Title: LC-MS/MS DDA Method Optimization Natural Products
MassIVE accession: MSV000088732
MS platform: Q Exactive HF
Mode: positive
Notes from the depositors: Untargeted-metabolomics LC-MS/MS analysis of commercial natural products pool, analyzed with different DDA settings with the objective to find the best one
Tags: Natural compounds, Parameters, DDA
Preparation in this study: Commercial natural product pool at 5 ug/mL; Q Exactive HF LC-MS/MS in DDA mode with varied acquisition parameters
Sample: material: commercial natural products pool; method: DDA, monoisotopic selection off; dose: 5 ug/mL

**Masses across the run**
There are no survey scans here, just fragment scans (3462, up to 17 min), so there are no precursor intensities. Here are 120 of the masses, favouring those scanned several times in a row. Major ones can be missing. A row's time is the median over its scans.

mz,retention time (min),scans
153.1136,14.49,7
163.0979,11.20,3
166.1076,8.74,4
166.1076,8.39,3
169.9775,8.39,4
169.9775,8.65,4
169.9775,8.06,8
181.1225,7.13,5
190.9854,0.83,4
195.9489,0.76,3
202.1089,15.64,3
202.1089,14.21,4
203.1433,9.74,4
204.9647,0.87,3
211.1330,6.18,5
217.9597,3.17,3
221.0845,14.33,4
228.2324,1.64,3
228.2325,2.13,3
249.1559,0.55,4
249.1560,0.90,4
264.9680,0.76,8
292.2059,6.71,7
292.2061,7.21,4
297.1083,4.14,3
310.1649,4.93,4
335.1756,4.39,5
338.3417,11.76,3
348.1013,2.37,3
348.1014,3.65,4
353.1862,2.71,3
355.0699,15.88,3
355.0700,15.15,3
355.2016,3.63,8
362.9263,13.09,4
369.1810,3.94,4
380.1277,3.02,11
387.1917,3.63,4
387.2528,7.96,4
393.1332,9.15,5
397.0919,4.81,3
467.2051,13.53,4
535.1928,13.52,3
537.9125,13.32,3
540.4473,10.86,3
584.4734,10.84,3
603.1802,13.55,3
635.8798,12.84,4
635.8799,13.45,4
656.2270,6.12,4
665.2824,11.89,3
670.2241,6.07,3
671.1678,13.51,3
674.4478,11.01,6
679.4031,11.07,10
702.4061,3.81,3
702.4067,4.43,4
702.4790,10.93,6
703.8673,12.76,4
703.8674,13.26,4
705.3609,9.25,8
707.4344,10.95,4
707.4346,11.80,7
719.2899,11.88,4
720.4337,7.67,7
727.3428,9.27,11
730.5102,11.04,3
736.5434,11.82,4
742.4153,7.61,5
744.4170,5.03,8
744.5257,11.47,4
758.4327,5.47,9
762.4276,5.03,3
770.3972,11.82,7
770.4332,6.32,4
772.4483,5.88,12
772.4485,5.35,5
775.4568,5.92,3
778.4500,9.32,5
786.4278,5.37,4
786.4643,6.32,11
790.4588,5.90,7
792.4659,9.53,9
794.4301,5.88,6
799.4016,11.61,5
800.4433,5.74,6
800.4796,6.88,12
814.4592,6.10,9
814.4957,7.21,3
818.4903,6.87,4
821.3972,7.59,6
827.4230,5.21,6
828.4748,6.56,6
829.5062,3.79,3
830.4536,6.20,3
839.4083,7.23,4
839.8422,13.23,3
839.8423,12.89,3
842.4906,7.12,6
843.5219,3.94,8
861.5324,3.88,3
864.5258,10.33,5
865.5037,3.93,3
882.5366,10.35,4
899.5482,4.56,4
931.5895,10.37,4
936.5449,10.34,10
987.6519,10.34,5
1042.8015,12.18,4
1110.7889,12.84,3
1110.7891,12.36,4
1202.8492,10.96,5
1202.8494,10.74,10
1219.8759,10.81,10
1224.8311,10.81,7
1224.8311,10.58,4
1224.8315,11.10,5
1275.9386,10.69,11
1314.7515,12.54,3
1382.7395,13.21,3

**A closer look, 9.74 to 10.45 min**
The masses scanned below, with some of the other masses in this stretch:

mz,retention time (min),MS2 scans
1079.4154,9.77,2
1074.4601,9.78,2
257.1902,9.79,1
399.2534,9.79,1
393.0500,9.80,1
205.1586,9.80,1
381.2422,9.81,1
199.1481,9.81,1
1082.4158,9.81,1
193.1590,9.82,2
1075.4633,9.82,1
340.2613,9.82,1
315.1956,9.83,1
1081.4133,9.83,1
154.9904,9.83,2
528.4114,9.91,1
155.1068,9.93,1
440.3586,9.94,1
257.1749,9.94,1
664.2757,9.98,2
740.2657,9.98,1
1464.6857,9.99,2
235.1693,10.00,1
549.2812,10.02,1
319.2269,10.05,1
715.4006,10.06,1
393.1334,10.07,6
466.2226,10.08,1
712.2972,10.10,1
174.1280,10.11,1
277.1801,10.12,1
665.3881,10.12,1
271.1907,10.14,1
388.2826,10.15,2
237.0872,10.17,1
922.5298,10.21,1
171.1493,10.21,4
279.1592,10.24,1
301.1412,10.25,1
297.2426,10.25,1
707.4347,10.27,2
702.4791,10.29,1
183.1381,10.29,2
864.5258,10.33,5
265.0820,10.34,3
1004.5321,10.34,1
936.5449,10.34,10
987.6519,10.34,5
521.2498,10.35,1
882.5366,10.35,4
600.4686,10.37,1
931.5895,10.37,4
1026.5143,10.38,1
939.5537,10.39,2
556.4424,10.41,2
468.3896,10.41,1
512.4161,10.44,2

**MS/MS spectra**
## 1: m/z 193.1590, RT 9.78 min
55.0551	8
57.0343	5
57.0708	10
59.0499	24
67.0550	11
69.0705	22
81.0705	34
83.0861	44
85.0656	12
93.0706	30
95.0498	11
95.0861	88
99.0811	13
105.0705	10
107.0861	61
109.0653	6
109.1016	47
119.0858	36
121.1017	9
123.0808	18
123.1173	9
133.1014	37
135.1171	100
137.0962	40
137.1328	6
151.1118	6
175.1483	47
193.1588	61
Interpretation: C13H21O+; most likely C13H20O as [M+H]+. No structure assigned. Confidence 0.75.
Chance of each structure for C13H20O [M+H]+: Ionone, CC(=O)C=CC1C(C)=CCCC1(C)C 0.09 | 1-(3-methyl-6-prop-1-en-2-ylcyclohex-2-en-1-yl)propan-2-one, C=C(C)C1CCC(C)=CC1CC(C)=O 0.05 | pseudoionone, CC(=O)C=CC=C(C)CCC=C(C)C 0.04 | something else 0.82
Annotated peaks: 55.0551 = C4H7+ | 57.0343 = C3H5O+ | 57.0708 = C4H9+ | 59.0499 = C3H7O+ | 67.0550 = C5H7+ | 69.0705 = C5H9+ | 81.0705 = C6H9+ | 83.0861 = C6H11+ | 85.0656 = C5H9O+ | 93.0706 = C7H9+ | 95.0498 = C6H7O+ loss of C7H14 | 95.0861 = C7H11+ loss of C6H10O | 99.0811 = C6H11O+ loss of C7H10 | 105.0705 = C8H9+ loss of C5H12O | 107.0861 = C8H11+ loss of C5H10O | 109.0653 = C7H9O+ loss of C6H12 | 109.1016 = C8H13+ loss of C5H8O | 119.0858 = C9H11+ loss of C4H10O | 121.1017 = C9H13+ loss of C4H8O | 123.0808 = C8H11O+ loss of C5H10 | 123.1173 = C9H15+ loss of C4H6O | 133.1014 = C10H13+ loss of C3H8O | 135.1171 = C10H15+ loss of C3H6O | 137.0962 = C9H13O+ loss of C4H8 | 137.1328 = C10H17+ loss of C3H4O | 151.1118 = C10H15O+ loss of C3H6 | 175.1483 = C13H19+ loss of H2O | 193.1588 = precursor

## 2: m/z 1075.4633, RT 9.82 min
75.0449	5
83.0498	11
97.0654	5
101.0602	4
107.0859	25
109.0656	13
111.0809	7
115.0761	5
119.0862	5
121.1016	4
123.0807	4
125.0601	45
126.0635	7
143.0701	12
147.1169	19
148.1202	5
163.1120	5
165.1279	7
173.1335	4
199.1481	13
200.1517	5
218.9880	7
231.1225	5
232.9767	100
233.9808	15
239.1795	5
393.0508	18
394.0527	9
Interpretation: [M+NH4]+ of C52H74Cl2O18; a weak lead is CCc1c(Cl)c(O)c(Cl)c(O)c1C(=O)OC1C(C)OC(OCC2=CC=CCC(O)C(C)=CC(CC)C(OC3OC(C)(C)C(O)C(OC(=O)C(C)C)C3O)C(C)=CC(C)=CCC(C(C)O)OC2=O)C(OC)C1O or something close to it. The selected precursor is its M+1 isotope peak. Confidence 0.52.

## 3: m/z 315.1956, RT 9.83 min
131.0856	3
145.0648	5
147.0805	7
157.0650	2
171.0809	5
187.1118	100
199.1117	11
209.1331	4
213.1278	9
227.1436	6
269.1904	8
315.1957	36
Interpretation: [M+H]+, C20H26O3, CC(C)c1ccc2c(c1)C(=O)CC1C(C)(C(=O)O)CCCC21C, 1,4a-dimethyl-9-oxo-7-propan-2-yl-3,4,10,10a-tetrahydro-2H-phenanthrene-1-carboxylic acid [level 2]. Compound class: Lipids and lipid-like molecules > Prenol lipids.
Annotated peaks: 131.0856 = C10H11+ | 145.0648 = C10H9O+ | 147.0805 = C10H11O+ | 171.0809 = C12H11O+ | 187.1118 = C13H15O+ | 199.1117 = C14H15O+ | 209.1331 = C16H17+ | 213.1278 = C15H17O+ | 227.1436 = C16H19O+ loss of C4H8O2 | 269.1904 = C19H25O+ loss of CH2O2 | 315.1957 = precursor

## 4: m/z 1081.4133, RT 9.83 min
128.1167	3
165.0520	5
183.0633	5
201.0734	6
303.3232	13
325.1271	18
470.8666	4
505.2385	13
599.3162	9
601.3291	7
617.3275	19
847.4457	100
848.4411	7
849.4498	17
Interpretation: [M+Na]+ of C52H74Cl2O18; a weak lead is CCc1c(Cl)c(O)c(Cl)c(O)c1C(=O)OC1C(C)OC(OCC2=CC=CCC(O)C(C)=CC(CC)C(OC3OC(C)(C)C(OC(=O)C(C)C)C(O)C3O)C(C)=CC(C)=CCC(C(C)O)OC2=O)C(CO)C1O or something close to it. The selected precursor is its M+2 isotope peak. Confidence 0.50.

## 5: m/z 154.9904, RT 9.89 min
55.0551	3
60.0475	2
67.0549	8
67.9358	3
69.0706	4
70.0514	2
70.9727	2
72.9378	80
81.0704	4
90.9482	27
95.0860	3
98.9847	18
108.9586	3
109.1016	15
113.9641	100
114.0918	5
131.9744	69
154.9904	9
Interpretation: Likely inorganic or metal-containing ion. Confidence 0.80.

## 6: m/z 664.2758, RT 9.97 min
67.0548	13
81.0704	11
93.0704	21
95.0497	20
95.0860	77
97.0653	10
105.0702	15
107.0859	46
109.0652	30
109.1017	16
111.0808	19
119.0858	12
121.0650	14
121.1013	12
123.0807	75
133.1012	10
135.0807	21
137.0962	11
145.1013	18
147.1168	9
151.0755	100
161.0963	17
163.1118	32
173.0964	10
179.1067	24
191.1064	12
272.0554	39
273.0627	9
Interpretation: Composition C36H42NO11+; not identified further. Confidence 0.93.
Annotated peaks: 67.0548 = C5H7+ | 81.0704 = C6H9+ | 93.0704 = C7H9+ | 95.0497 = C6H7O+ | 95.0860 = C7H11+ | 97.0653 = C6H9O+ | 105.0702 = C8H9+ | 107.0859 = C8H11+ | 109.0652 = C7H9O+ | 109.1017 = C8H13+ | 111.0808 = C7H11O+ | 119.0858 = C9H11+ | 121.0650 = C8H9O+ | 121.1013 = C9H13+ | 123.0807 = C8H11O+ | 133.1012 = C10H13+ | 135.0807 = C9H11O+ | 137.0962 = C9H13O+ | 145.1013 = C11H13+ | 147.1168 = C11H15+ | 151.0755 = C9H11O2+ | 161.0963 = C11H13O+ | 163.1118 = C11H15O+ | 173.0964 = C12H13O+ | 179.1067 = C11H15O2+ | 191.1064 = C12H15O2+ | 272.0554 = C14H10NO5+

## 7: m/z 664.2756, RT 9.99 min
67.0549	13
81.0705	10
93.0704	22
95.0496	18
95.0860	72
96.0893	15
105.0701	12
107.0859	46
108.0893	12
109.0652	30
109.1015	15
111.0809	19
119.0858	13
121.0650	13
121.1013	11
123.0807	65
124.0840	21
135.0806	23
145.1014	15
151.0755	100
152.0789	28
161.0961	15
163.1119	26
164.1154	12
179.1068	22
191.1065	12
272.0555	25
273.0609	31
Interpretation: Composition C36H42NO11+; not identified further. Confidence 0.93.
Annotated peaks: 67.0549 = C5H7+ | 81.0705 = C6H9+ | 93.0704 = C7H9+ | 95.0496 = C6H7O+ | 95.0860 = C7H11+ | 105.0701 = C8H9+ | 107.0859 = C8H11+ | 109.0652 = C7H9O+ | 109.1015 = C8H13+ | 111.0809 = C7H11O+ | 119.0858 = C9H11+ | 121.0650 = C8H9O+ | 121.1013 = C9H13+ | 123.0807 = C8H11O+ | 135.0806 = C9H11O+ | 145.1014 = C11H13+ | 151.0755 = C9H11O2+ | 161.0961 = C11H13O+ | 163.1119 = C11H15O+ | 179.1068 = C11H15O2+ | 191.1065 = C12H15O2+ | 272.0555 = C14H10NO5+ | 273.0609 = C11H13O8+

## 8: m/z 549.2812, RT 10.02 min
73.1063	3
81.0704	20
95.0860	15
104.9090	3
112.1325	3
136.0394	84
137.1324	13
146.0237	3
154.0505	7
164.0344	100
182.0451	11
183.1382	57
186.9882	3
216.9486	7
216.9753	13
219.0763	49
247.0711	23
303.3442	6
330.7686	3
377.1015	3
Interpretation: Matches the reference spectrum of Antimycin A. Formula C28H40N2O9, ion [M+H]+, structure CCCCCCC1C(=O)OC(C)C(NC(=O)c2cccc(NC=O)c2O)C(=O)OC(C)C1OC(=O)CC(C)C. Class: Organic acids and derivatives / Carboxylic acids and derivatives.
Annotated peaks: 81.0704 = C6H9+ | 95.0860 = C7H11+ | 136.0394 = C7H6NO2+ | 137.1324 = C10H17+ | 154.0505 = C7H8NO3+ | 164.0344 = C8H6NO3+ | 182.0451 = C8H8NO4+ | 183.1382 = C11H19O2+ | 219.0763 = C11H11N2O3+ | 247.0711 = C12H11N2O4+

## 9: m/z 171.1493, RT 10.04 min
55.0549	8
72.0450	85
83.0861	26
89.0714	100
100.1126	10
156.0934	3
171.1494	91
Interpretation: C9H19N2O+; most likely C9H18N2O as [M+H]+. No structure assigned. Confidence 0.90.
Chance of each structure for C9H18N2O [M+H]+: 3-Cyclohexyl-1,1-dimethylurea, CN(C)C(=O)NC1CCCCC1 0.15 | something else 0.85
Annotated peaks: 55.0549 = C4H7+ | 72.0450 = C3H6NO+ loss of C6H13N | 83.0861 = C6H11+ loss of C3H8N2O | 89.0714 = C3H9N2O+ loss of C6H10 | 100.1126 = C6H14N+ loss of C3H5NO | 171.1494 = precursor

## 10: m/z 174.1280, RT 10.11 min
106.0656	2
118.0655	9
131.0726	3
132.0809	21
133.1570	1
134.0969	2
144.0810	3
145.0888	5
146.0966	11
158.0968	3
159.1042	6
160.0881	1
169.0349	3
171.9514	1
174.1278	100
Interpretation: Likely 2,2,4-Trimethyl-1,2-dihydroquinoline, CC1=CC(C)(C)Nc2ccccc21 or a close isomer (C12H15N, [M+H]+). Confidence 0.72. Class: Quinolines and derivatives.
Chance of each structure for C12H15N [M+H]+: 2,2,4-Trimethyl-1,2-dihydroquinoline, CC1=CC(C)(C)Nc2ccccc21 0.47 | something else 0.53
Annotated peaks: 106.0656 = C7H8N+ loss of C5H8 | 118.0655 = C8H8N+ loss of C4H8 | 131.0726 = C9H9N+• | 132.0809 = C9H10N+ loss of C3H6 | 134.0969 = C9H12N+ loss of C3H4 | 144.0810 = C10H10N+ loss of C2H6 | 145.0888 = C10H11N+• | 146.0966 = C10H12N+ loss of C2H4 | 158.0968 = C11H12N+ loss of CH4 | 159.1042 = C11H13N+• | 174.1278 = precursor

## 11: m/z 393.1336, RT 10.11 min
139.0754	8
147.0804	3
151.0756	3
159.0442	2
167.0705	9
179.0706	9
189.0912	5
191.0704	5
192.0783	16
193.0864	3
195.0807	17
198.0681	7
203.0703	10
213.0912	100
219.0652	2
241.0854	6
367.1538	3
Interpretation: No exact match. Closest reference: Deguelin(-), COc1cc2c(cc1OC)C1C(=O)c3ccc4c(c3OC1CO2)C=CC(C)(C)O4 ([M+H]+ 395.1489), shifted by -2.0157 (-H2). 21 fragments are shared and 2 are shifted. Likely C23H20O6, observed as [M+H]+. Most simply two fewer hydrogens (one more ring or double bond), position undetermined. The scaffold is a hypothesis.
Annotated peaks: 139.0754 = C8H11O2+ | 147.0804 = C10H11O+ | 151.0756 = C9H11O2+ | 159.0442 = C10H7O2+ | 167.0705 = C9H11O3+ | 179.0706 = C10H11O3+ | 189.0912 = C12H13O2+ | 191.0704 = C11H11O3+ | 192.0783 = C11H12O3+• | 193.0864 = C11H13O3+ | 195.0807 = C14H11O+ | 203.0703 = C12H11O3+ | 213.0912 = C14H13O2+ | 219.0652 = C12H11O4+ | 241.0854 = C15H13O3+

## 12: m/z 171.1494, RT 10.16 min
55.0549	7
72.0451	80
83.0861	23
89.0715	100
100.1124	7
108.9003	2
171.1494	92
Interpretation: C9H19N2O+; most likely C9H18N2O as [M+H]+. No structure assigned. Confidence 0.90.
Chance of each structure for C9H18N2O [M+H]+: 3-Cyclohexyl-1,1-dimethylurea, CN(C)C(=O)NC1CCCCC1 0.15 | something else 0.85
Annotated peaks: 55.0549 = C4H7+ | 72.0451 = C3H6NO+ loss of C6H13N | 83.0861 = C6H11+ loss of C3H8N2O | 89.0715 = C3H9N2O+ loss of C6H10 | 100.1124 = C6H14N+ loss of C3H5NO | 171.1494 = precursor

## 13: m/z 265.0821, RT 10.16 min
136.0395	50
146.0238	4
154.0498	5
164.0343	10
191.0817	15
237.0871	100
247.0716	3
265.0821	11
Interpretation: Composition C12H13N2O5+; not identified further. Confidence 0.99.
Annotated peaks: 136.0395 = C7H6NO2+ | 154.0498 = C7H8NO3+ | 164.0343 = C8H6NO3+ | 191.0817 = C10H11N2O2+ loss of C2H2O3 | 237.0871 = C11H13N2O4+ loss of CO | 265.0821 = precursor

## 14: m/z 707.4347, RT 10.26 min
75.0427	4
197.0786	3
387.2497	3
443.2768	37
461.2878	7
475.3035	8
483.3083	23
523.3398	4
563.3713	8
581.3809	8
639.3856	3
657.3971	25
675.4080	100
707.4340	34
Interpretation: C37H64NaO11+; most likely C37H64O11 as [M+Na]+. No structure assigned. Confidence 1.00. Class: Fatty Acyls.
Annotated peaks: 443.2768 = C25H40NaO5+ | 461.2878 = C25H42NaO6+ | 475.3035 = C26H44NaO6+ | 483.3083 = C28H44NaO5+ | 675.4080 = C36H60NaO10+ loss of CH4O | 707.4340 = precursor

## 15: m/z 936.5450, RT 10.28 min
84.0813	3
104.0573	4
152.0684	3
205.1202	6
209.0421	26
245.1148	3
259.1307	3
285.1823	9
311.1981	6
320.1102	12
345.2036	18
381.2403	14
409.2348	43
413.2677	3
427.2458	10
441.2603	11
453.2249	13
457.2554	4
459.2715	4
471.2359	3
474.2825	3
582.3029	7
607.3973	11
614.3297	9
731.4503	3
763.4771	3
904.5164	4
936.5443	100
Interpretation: Composition C51H79NNaO13+; not identified further. Confidence 1.00. Class: Peptidomimetics.
Annotated peaks: 84.0813 = C5H10N+ | 152.0684 = C6H11NNaO2+ | 205.1202 = C11H18NaO2+ | 209.0421 = C8H10NaO5+ | 245.1148 = C13H18NaO3+ | 259.1307 = C14H20NaO3+ | 285.1823 = C17H26NaO2+ | 311.1981 = C19H28NaO2+ | 320.1102 = C14H19NNaO6+ | 345.2036 = C19H30NaO4+ | 381.2403 = C23H34NaO3+ | 409.2348 = C24H34NaO4+ | 413.2677 = C24H38NaO4+ | 427.2458 = C24H36NaO5+ | 453.2249 = C25H34NaO6+ | 459.2715 = C25H40NaO6+ | 471.2359 = C25H36NaO7+ | 474.2825 = C25H41NNaO6+ | 607.3973 = C36H56NaO6+ | 614.3297 = C32H49NNaO9+ | 731.4503 = C43H64NaO8+ | 936.5443 = precursor

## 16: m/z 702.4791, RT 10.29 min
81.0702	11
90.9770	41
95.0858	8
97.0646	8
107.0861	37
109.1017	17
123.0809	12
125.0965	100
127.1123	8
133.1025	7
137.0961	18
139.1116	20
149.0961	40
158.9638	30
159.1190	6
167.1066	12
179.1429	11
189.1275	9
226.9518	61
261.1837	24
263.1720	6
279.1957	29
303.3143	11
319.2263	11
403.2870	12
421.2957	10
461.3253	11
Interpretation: Appears at about the same time as scan 14, and together they fit one molecule, C37H64O11, as [M+Na]+ there and [M+NH4]+ here. So this ion is probably C37H68NO11+.
Chance of each structure for C37H64O11 [M+NH4]+: CCC1(C2OC(C3OC(O)(CO)C(C)CC3C)CC2C)CCC(C2(C)CCC3(CC(O)C(C)C(C(C)C(OC)C(C)C(=O)OC)O3)O2)O1 0.12 | CCC1(C2OC(C3OC(CO)(OC)C(C)CC3C)CC2C)CCC(C2(C)CCC3(CC(O)C(C)C(C(C)C(OC)C(C)C(=O)O)O3)O2)O1 0.04 | CCC1(C2CCC(CC)(C3OC(C4OC(O)(CO)C(C)CC4C)CC3C)O2)CCC2(CC(O)C(C)C(C(C)C(OC)C(C)C(=O)O)O2)O1 0.03 | something else 0.81
Annotated peaks: 81.0702 = C6H9+ | 95.0858 = C7H11+ | 97.0646 = C6H9O+ | 107.0861 = C8H11+ | 109.1017 = C8H13+ | 123.0809 = C8H11O+ | 125.0965 = C8H13O+ | 127.1123 = C8H15O+ | 137.0961 = C9H13O+ | 139.1116 = C9H15O+ | 149.0961 = C10H13O+ | 167.1066 = C10H15O2+ | 179.1429 = C12H19O+ | 189.1275 = C13H17O+ | 279.1957 = C17H27O3+ | 319.2263 = C20H31O3+ | 421.2957 = C25H41O5+

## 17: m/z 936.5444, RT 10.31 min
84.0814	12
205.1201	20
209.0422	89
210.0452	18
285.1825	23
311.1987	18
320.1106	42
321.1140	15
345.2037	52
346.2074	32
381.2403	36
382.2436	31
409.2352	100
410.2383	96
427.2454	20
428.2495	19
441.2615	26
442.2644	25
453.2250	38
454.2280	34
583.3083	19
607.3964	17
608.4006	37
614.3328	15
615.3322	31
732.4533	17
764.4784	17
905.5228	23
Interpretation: [M+Na]+ of C51H79NO13: Rapamycin, COC1CC2CCC(C)C(O)(O2)C(=O)C(=O)N2CCCCC2C(=O)OC(C(C)CC2CCC(O)C(OC)C2)CC(=O)C(C)C=C(C)C(O)C(OC)C(=O)C(C)CC(C)C=CC=CC=C1C, or an isomer much like it. Confidence 0.99.
Chance of each structure for C51H79NO13 [M+Na]+: Rapamycin, COC1CC2CCC(C)C(O)(O2)C(=O)C(=O)N2CCCCC2C(=O)OC(C(C)CC2CCC(O)C(OC)C2)CC(=O)C(C)C=C(C)C(O)C(OC)C(=O)C(C)CC(C)C=CC=CC=C1C 0.46 | COC1CC2CCC(C)C(OC)(O2)C(=O)C(=O)N2CCCCC2C(=O)OC(C(C)CC2CCC(O)C(OC)C2)CC(=O)C(C)C=C(C)C(O)C(OC)C(=O)C(C)CCC=CC=CC=C1C 0.14 | COC1CC2CCC(C)C(O)(O2)C(=O)C(=O)N2CCCCC2C(=O)OC(C(C)CC2CCC(O)C(OC)C2)CC(=O)C(C)C=C(C)C(OC)C(O)C(=O)C(C)CC(C)C=CC=CC=C1C 0.07 | COC1CC2CCC(C)C(=O)C(O)(O2)C(=O)N2CCCCC2C(=O)OC(C(C)CC2CCC(O)C(OC)C2)CC(=O)C(C)C=C(C)C(O)C(OC)C(=O)C(C)CC(C)C=CC=CC=C1C 0.07 | COC1CC(O)CCC(C)C(=O)C(=O)C(=O)N2CCCCC2C(=O)OC(C(C)CC2CCC(O)C(OC)C2)CC(=O)C(C)C=C(C)C(O)C(OC)C(=O)C(C)CC(C)C=CC=CC=C1C 0.05 | something else 0.21
Annotated peaks: 84.0814 = C5H10N+ | 205.1201 = C11H18NaO2+ | 209.0422 = C8H10NaO5+ | 285.1825 = C17H26NaO2+ | 311.1987 = C19H28NaO2+ | 320.1106 = C14H19NNaO6+ | 345.2037 = C19H30NaO4+ | 381.2403 = C23H34NaO3+ | 382.2436 = C17H36NO8+ | 409.2352 = C24H34NaO4+ | 410.2383 = C18H36NO9+ | 427.2454 = C24H36NaO5+ | 428.2495 = C18H38NO10+ | 441.2615 = C25H38NaO5+ | 442.2644 = C19H40NO10+ | 453.2250 = C25H34NaO6+ | 583.3083 = C28H48NaO11+ | 607.3964 = C36H56NaO6+ | 615.3322 = C36H48NaO7+

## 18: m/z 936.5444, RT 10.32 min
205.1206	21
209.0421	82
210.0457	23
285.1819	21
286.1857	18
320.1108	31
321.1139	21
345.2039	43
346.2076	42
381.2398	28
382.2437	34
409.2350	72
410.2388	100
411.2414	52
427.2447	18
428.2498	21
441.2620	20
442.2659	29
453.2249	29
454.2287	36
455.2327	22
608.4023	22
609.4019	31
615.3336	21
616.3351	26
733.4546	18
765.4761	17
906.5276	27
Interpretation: [M+Na]+ of C51H79NO13: Rapamycin, COC1CC2CCC(C)C(O)(O2)C(=O)C(=O)N2CCCCC2C(=O)OC(C(C)CC2CCC(O)C(OC)C2)CC(=O)C(C)C=C(C)C(O)C(OC)C(=O)C(C)CC(C)C=CC=CC=C1C, or an isomer much like it. Confidence 0.96.
Chance of each structure for C51H79NO13 [M+Na]+: Rapamycin, COC1CC2CCC(C)C(O)(O2)C(=O)C(=O)N2CCCCC2C(=O)OC(C(C)CC2CCC(O)C(OC)C2)CC(=O)C(C)C=C(C)C(O)C(OC)C(=O)C(C)CC(C)C=CC=CC=C1C 0.36 | COC1C(=O)C(C)CC(C)C=CC=CC=C(C)C(CO)CC2CCC(C)C(O)(O2)C(=O)C(=O)N2CCCCC2C(=O)OC(C(C)CC2CCC(O)C(CO)C2)CC(=O)C(C)=CC(C)C1O 0.07 | COC1CC2CCC(C)C(O)(O2)C(=O)C(=O)N2CCCCC2C(=O)OC(C(C)CC2CCC(O)C(OC)C2)CC(=O)C(C)C=C(C)C(OC)C(O)C(=O)C(C)CC(C)C=CC=CC=C1C 0.06 | COC1CC2CCC(C)C(=O)C(O)(O2)C(=O)N2CCCCC2C(=O)OC(C(C)CC2CCC(O)C(OC)C2)CC(=O)C(C)C=C(C)C(O)C(OC)C(=O)C(C)CC(C)C=CC=CC=C1C 0.05 | COC1CC2CCC(C)C(O)(O2)C(=O)C(=O)N2CCCCC2C(=O)OC(C(C)CC2CCC(O)C(CO)C2)CC(=O)C(C)=CC(C)C(O)C(OC)C(=O)C(C)CC(C)C=CC=CC=C1C 0.05 | something else 0.41
Annotated peaks: 205.1206 = C11H18NaO2+ | 209.0421 = C8H10NaO5+ | 320.1108 = C14H19NNaO6+ | 345.2039 = C19H30NaO4+ | 381.2398 = C23H34NaO3+ | 382.2437 = C17H36NO8+ | 409.2350 = C24H34NaO4+ | 410.2388 = C18H36NO9+ | 411.2414 = C25H33NO4+• | 428.2498 = C18H38NO10+ | 441.2620 = C25H38NaO5+ | 442.2659 = C19H40NO10+ | 453.2249 = C25H34NaO6+ | 454.2287 = C19H36NO11+ | 608.4023 = C30H58NO11+ | 609.4019 = C34H57O9+ | 616.3351 = C30H50NO12+ | 733.4546 = C41H65O11+

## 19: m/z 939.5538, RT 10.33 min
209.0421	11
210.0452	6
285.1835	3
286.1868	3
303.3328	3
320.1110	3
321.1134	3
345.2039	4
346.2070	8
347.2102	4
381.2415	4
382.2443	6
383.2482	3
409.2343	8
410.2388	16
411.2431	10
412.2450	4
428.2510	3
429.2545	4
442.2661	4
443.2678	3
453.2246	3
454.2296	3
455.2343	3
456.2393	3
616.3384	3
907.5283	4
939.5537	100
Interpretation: Tentative composition C50H80N2NaO13+. Another ion of the same compound would help confirm this. Confidence 0.78.
Annotated peaks: 209.0421 = C8H10NaO5+ | 285.1835 = C17H26NaO2+ | 320.1110 = C14H19NNaO6+ | 321.1134 = C20H17O4+ | 345.2039 = C19H30NaO4+ | 381.2415 = C23H34NaO3+ | 382.2443 = C17H36NO8+ | 409.2343 = C21H33N2O6+ | 410.2388 = C18H36NO9+ | 411.2431 = C28H31N2O+ | 429.2545 = C28H33N2O2+ | 442.2661 = C19H40NO10+ | 443.2678 = C27H36N2NaO2+ | 454.2296 = C19H36NO11+ | 456.2393 = C26H34NO6+ | 907.5283 = C49H76N2NaO12+ loss of CH4O | 939.5537 = precursor

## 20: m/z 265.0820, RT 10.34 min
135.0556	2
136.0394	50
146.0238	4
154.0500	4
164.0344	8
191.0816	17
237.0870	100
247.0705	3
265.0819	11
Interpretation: Composition C12H13N2O5+; not identified further. Possibly formed in the source. Confidence 0.99.
Annotated peaks: 136.0394 = C7H6NO2+ | 154.0500 = C7H8NO3+ | 164.0344 = C8H6NO3+ | 191.0816 = C10H11N2O2+ loss of C2H2O3 | 237.0870 = C11H13N2O4+ loss of CO | 265.0819 = precursor

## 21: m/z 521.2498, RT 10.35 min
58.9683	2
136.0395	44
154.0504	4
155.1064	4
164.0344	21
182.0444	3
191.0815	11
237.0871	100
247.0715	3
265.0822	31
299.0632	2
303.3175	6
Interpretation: [M+H]+ of Antimycin A3 (C26H36N2O9); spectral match. c1(C(=O)NC2C(=O)OC(C)C(OC(=O)CC(C)C)C(CCCC)C(=O)OC2C)cccc(NC=O)c1O. Class: Benzenoids / Benzene and substituted derivatives.
Annotated peaks: 136.0395 = C7H6NO2+ | 154.0504 = C7H8NO3+ | 155.1064 = C9H15O2+ | 164.0344 = C8H6NO3+ | 182.0444 = C8H8NO4+ | 191.0815 = C10H11N2O2+ | 237.0871 = C11H13N2O4+ | 247.0715 = C12H11N2O4+ | 265.0822 = C12H13N2O5+

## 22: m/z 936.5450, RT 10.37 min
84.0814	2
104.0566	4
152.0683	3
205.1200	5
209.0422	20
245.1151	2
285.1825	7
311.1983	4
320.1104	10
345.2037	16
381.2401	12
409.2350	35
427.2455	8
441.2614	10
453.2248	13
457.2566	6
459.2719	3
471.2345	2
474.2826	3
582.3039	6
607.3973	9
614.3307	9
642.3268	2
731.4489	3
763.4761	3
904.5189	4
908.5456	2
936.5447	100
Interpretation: Composition C51H79NNaO13+; not identified further. Confidence 1.00. Class: Peptidomimetics.
Annotated peaks: 84.0814 = C5H10N+ | 152.0683 = C6H11NNaO2+ | 205.1200 = C11H18NaO2+ | 209.0422 = C8H10NaO5+ | 245.1151 = C13H18NaO3+ | 285.1825 = C17H26NaO2+ | 311.1983 = C19H28NaO2+ | 320.1104 = C14H19NNaO6+ | 345.2037 = C19H30NaO4+ | 381.2401 = C23H34NaO3+ | 409.2350 = C24H34NaO4+ | 427.2455 = C24H36NaO5+ | 441.2614 = C25H38NaO5+ | 453.2248 = C25H34NaO6+ | 457.2566 = C25H38NaO6+ | 459.2719 = C25H40NaO6+ | 474.2826 = C25H41NNaO6+ | 582.3039 = C31H45NNaO8+ | 607.3973 = C36H56NaO6+ | 614.3307 = C32H49NNaO9+ | 731.4489 = C43H64NaO8+ | 763.4761 = C44H68NaO9+ | 904.5189 = C50H75NNaO12+ loss of CH4O | 936.5447 = precursor

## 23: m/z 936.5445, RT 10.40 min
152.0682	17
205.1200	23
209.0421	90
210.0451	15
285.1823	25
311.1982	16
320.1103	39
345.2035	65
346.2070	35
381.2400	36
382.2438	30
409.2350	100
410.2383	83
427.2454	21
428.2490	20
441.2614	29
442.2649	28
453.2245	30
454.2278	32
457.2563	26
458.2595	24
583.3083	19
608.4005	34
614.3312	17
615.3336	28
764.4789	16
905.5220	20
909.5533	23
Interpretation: [M+Na]+ of C51H79NO13: Rapamycin, COC1CC2CCC(C)C(O)(O2)C(=O)C(=O)N2CCCCC2C(=O)OC(C(C)CC2CCC(O)C(OC)C2)CC(=O)C(C)C=C(C)C(O)C(OC)C(=O)C(C)CC(C)C=CC=CC=C1C, or an isomer much like it. Confidence 0.99.
Chance of each structure for C51H79NO13 [M+Na]+: Rapamycin, COC1CC2CCC(C)C(O)(O2)C(=O)C(=O)N2CCCCC2C(=O)OC(C(C)CC2CCC(O)C(OC)C2)CC(=O)C(C)C=C(C)C(O)C(OC)C(=O)C(C)CC(C)C=CC=CC=C1C 0.46 | COC1CC2CCC(C)C(OC)(O2)C(=O)C(=O)N2CCCCC2C(=O)OC(C(C)CC2CCC(O)C(OC)C2)CC(=O)C(C)C=C(C)C(O)C(OC)C(=O)C(C)CCC=CC=CC=C1C 0.14 | COC1CC2CCC(C)C(O)(O2)C(=O)C(=O)N2CCCCC2C(=O)OC(C(C)CC2CCC(O)C(OC)C2)CC(=O)C(C)C=C(C)C(OC)C(O)C(=O)C(C)CC(C)C=CC=CC=C1C 0.07 | COC1CC2CCC(C)C(=O)C(O)(O2)C(=O)N2CCCCC2C(=O)OC(C(C)CC2CCC(O)C(OC)C2)CC(=O)C(C)C=C(C)C(O)C(OC)C(=O)C(C)CC(C)C=CC=CC=C1C 0.07 | COC1CC(O)CCC(C)C(=O)C(=O)C(=O)N2CCCCC2C(=O)OC(C(C)CC2CCC(O)C(OC)C2)CC(=O)C(C)C=C(C)C(O)C(OC)C(=O)C(C)CC(C)C=CC=CC=C1C 0.05 | something else 0.21
Annotated peaks: 152.0682 = C6H11NNaO2+ | 205.1200 = C11H18NaO2+ | 209.0421 = C8H10NaO5+ | 285.1823 = C17H26NaO2+ | 311.1982 = C19H28NaO2+ | 320.1103 = C14H19NNaO6+ | 345.2035 = C19H30NaO4+ | 381.2400 = C23H34NaO3+ | 382.2438 = C17H36NO8+ | 409.2350 = C24H34NaO4+ | 410.2383 = C18H36NO9+ | 427.2454 = C24H36NaO5+ | 428.2490 = C18H38NO10+ | 441.2614 = C25H38NaO5+ | 442.2649 = C19H40NO10+ | 453.2245 = C25H34NaO6+ | 457.2563 = C25H38NaO6+ | 458.2595 = C19H40NO11+ | 583.3083 = C28H48NaO11+ | 614.3312 = C32H49NNaO9+

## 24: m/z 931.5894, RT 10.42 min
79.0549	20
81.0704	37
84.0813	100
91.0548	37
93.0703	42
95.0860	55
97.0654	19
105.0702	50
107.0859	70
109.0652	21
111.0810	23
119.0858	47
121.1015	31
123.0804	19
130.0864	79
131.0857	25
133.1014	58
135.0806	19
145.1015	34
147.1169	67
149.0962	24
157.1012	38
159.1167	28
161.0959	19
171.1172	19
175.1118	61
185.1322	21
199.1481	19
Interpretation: Comes out with scan 17, and together they fit one molecule, C51H79NO13, as [M+Na]+ there and [M+NH4]+ here. Likely Rapamycin, COC1CC2CCC(C)C(O)(O2)C(=O)C(=O)N2CCCCC2C(=O)OC(C(C)CC2CCC(O)C(OC)C2)CC(=O)C(C)C=C(C)C(O)C(OC)C(=O)C(C)CC(C)C=CC=CC=C1C (C51H79NO13, [M+NH4]+). Confidence 0.78. Class: Peptidomimetics.
Chance of each structure for C51H79NO13 [M+NH4]+: Rapamycin, COC1CC2CCC(C)C(O)(O2)C(=O)C(=O)N2CCCCC2C(=O)OC(C(C)CC2CCC(O)C(OC)C2)CC(=O)C(C)C=C(C)C(O)C(OC)C(=O)C(C)CC(C)C=CC=CC=C1C 0.78 | Seco Rapamycin, COC(CC1CCC(C)C(O)(C(=O)C(=O)N2CCCCC2C(=O)O)O1)C(C)=CC=CC=CC(C)CC(C)C(=O)C(OC)C(O)C(C)=CC(C)C(=O)C=CC(C)CC1CCC(O)C(OC)C1 0.04 | something else 0.18
Annotated peaks: 79.0549 = C6H7+ | 81.0704 = C6H9+ | 84.0813 = C5H10N+ tetrahydropyridinium (piperidine type) | 91.0548 = C7H7+ | 93.0703 = C7H9+ | 95.0860 = C7H11+ | 97.0654 = C6H9O+ | 105.0702 = C8H9+ | 107.0859 = C8H11+ | 109.0652 = C7H9O+ | 111.0810 = C7H11O+ | 119.0858 = C9H11+ | 121.1015 = C9H13+ | 123.0804 = C8H11O+ | 130.0864 = C6H12NO2+ | 131.0857 = C10H11+ | 133.1014 = C10H13+ | 135.0806 = C9H11O+ | 145.1015 = C11H13+ | 147.1169 = C11H15+ | 149.0962 = C10H13O+ | 157.1012 = C12H13+ | 159.1167 = C12H15+ | 161.0959 = C11H13O+ | 171.1172 = C13H15+ | 175.1118 = C12H15O+ | 185.1322 = C14H17+ | 199.1481 = C15H19+

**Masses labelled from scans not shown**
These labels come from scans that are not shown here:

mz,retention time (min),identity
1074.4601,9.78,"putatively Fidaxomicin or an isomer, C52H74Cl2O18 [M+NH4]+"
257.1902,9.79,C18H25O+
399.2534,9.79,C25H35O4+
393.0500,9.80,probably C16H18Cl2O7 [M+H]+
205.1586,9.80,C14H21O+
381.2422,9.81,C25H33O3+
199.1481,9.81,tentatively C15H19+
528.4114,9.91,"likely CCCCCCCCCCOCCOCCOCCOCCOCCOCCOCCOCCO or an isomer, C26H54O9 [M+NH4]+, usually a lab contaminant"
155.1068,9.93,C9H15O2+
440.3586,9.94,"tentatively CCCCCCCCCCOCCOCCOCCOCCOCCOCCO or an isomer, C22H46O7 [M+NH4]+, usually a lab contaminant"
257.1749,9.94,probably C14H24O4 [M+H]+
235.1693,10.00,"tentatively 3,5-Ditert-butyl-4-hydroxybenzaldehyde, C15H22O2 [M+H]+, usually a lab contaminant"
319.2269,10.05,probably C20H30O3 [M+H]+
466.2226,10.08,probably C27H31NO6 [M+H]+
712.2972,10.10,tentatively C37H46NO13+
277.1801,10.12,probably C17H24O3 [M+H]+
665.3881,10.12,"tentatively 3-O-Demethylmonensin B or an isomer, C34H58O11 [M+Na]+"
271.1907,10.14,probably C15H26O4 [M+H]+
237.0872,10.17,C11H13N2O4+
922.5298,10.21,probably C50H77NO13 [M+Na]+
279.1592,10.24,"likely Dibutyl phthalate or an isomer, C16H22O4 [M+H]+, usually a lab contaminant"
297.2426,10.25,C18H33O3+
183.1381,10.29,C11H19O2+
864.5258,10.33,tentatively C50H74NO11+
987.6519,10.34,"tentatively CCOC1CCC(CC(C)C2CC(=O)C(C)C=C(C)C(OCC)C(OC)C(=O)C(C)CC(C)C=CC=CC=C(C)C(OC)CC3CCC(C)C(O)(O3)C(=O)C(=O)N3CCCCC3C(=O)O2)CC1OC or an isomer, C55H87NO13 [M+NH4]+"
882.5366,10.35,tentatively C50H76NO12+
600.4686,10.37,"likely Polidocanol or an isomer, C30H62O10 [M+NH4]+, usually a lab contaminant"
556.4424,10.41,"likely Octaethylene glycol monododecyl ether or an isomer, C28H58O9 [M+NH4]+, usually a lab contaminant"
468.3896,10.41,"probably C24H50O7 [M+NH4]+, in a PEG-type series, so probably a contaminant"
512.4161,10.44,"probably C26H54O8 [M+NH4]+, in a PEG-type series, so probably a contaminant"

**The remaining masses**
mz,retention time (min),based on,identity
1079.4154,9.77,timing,probably [M+Na]+ of the molecule that gives 1074.4601 (putatively Fidaxomicin or an isomer)
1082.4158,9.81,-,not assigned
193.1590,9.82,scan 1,probably C13H20O [M+H]+
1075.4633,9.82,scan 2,perhaps an isotope peak of C52H78Cl2NO18+
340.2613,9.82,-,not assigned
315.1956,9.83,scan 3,"putatively 1,4a-dimethyl-9-oxo-7-propan-2-yl-3,4,10,10a-tetrahydro-2H-phenanthrene-1-carboxylic acid, C20H26O3 [M+H]+"
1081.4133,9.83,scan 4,perhaps an isotope peak of C52H74Cl2NaO18+
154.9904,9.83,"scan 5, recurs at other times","probably an inorganic or metal-containing ion (perhaps background, or a peak's tail)"
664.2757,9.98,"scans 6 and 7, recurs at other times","C36H42NO11+ (perhaps background, or a peak's tail)"
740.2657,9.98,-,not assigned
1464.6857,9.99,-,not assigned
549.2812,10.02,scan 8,"putatively Antimycin A, C28H40N2O9 [M+H]+"
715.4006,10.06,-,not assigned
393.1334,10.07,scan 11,probably C23H20O6 [M+H]+
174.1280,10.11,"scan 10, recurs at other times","likely 2,2,4-Trimethyl-1,2-dihydroquinoline or an isomer, C12H15N [M+H]+, usually a lab contaminant (perhaps background, or a peak's tail)"
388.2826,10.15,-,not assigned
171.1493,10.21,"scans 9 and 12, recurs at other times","probably C9H18N2O [M+H]+ (perhaps background, or a peak's tail)"
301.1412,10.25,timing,"probably [M+Na]+ of the molecule that gives 279.1592 (likely Dibutyl phthalate or an isomer), usually a lab contaminant"
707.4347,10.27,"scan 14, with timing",probably [M+Na]+ of the molecule that gives 702.4791 (C37H64O11)
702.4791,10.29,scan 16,probably C37H64O11 [M+NH4]+
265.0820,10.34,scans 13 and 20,C12H13N2O5+
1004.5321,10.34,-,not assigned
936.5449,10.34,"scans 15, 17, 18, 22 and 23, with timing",probably [M+Na]+ of the molecule that gives 931.5895 (likely Rapamycin)
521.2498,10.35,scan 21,"putatively Antimycin A3, C26H36N2O9 [M+H]+"
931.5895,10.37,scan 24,"likely Rapamycin, C51H79NO13 [M+NH4]+"
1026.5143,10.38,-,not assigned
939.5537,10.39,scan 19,tentatively C50H80N2NaO13+

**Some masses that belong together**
- At 9.78 min, 2 masses probably come from one molecule, putatively Fidaxomicin or an isomer (C52H74Cl2O18): 1074.4601 [M+NH4]+ and 1079.4154 [M+Na]+.
- At 10.24 min, 2 masses probably come from one molecule, likely Dibutyl phthalate or an isomer (C16H22O4), usually a lab contaminant: 279.1592 [M+H]+ and 301.1412 [M+Na]+.
- At 10.29 min, 2 masses probably come from one molecule, C37H64O11: 702.4791 [M+NH4]+ and 707.4347 [M+Na]+.
- At 10.37 min, 2 masses probably come from one molecule, likely Rapamycin (C51H79NO13): 931.5895 [M+NH4]+ and 936.5449 [M+Na]+.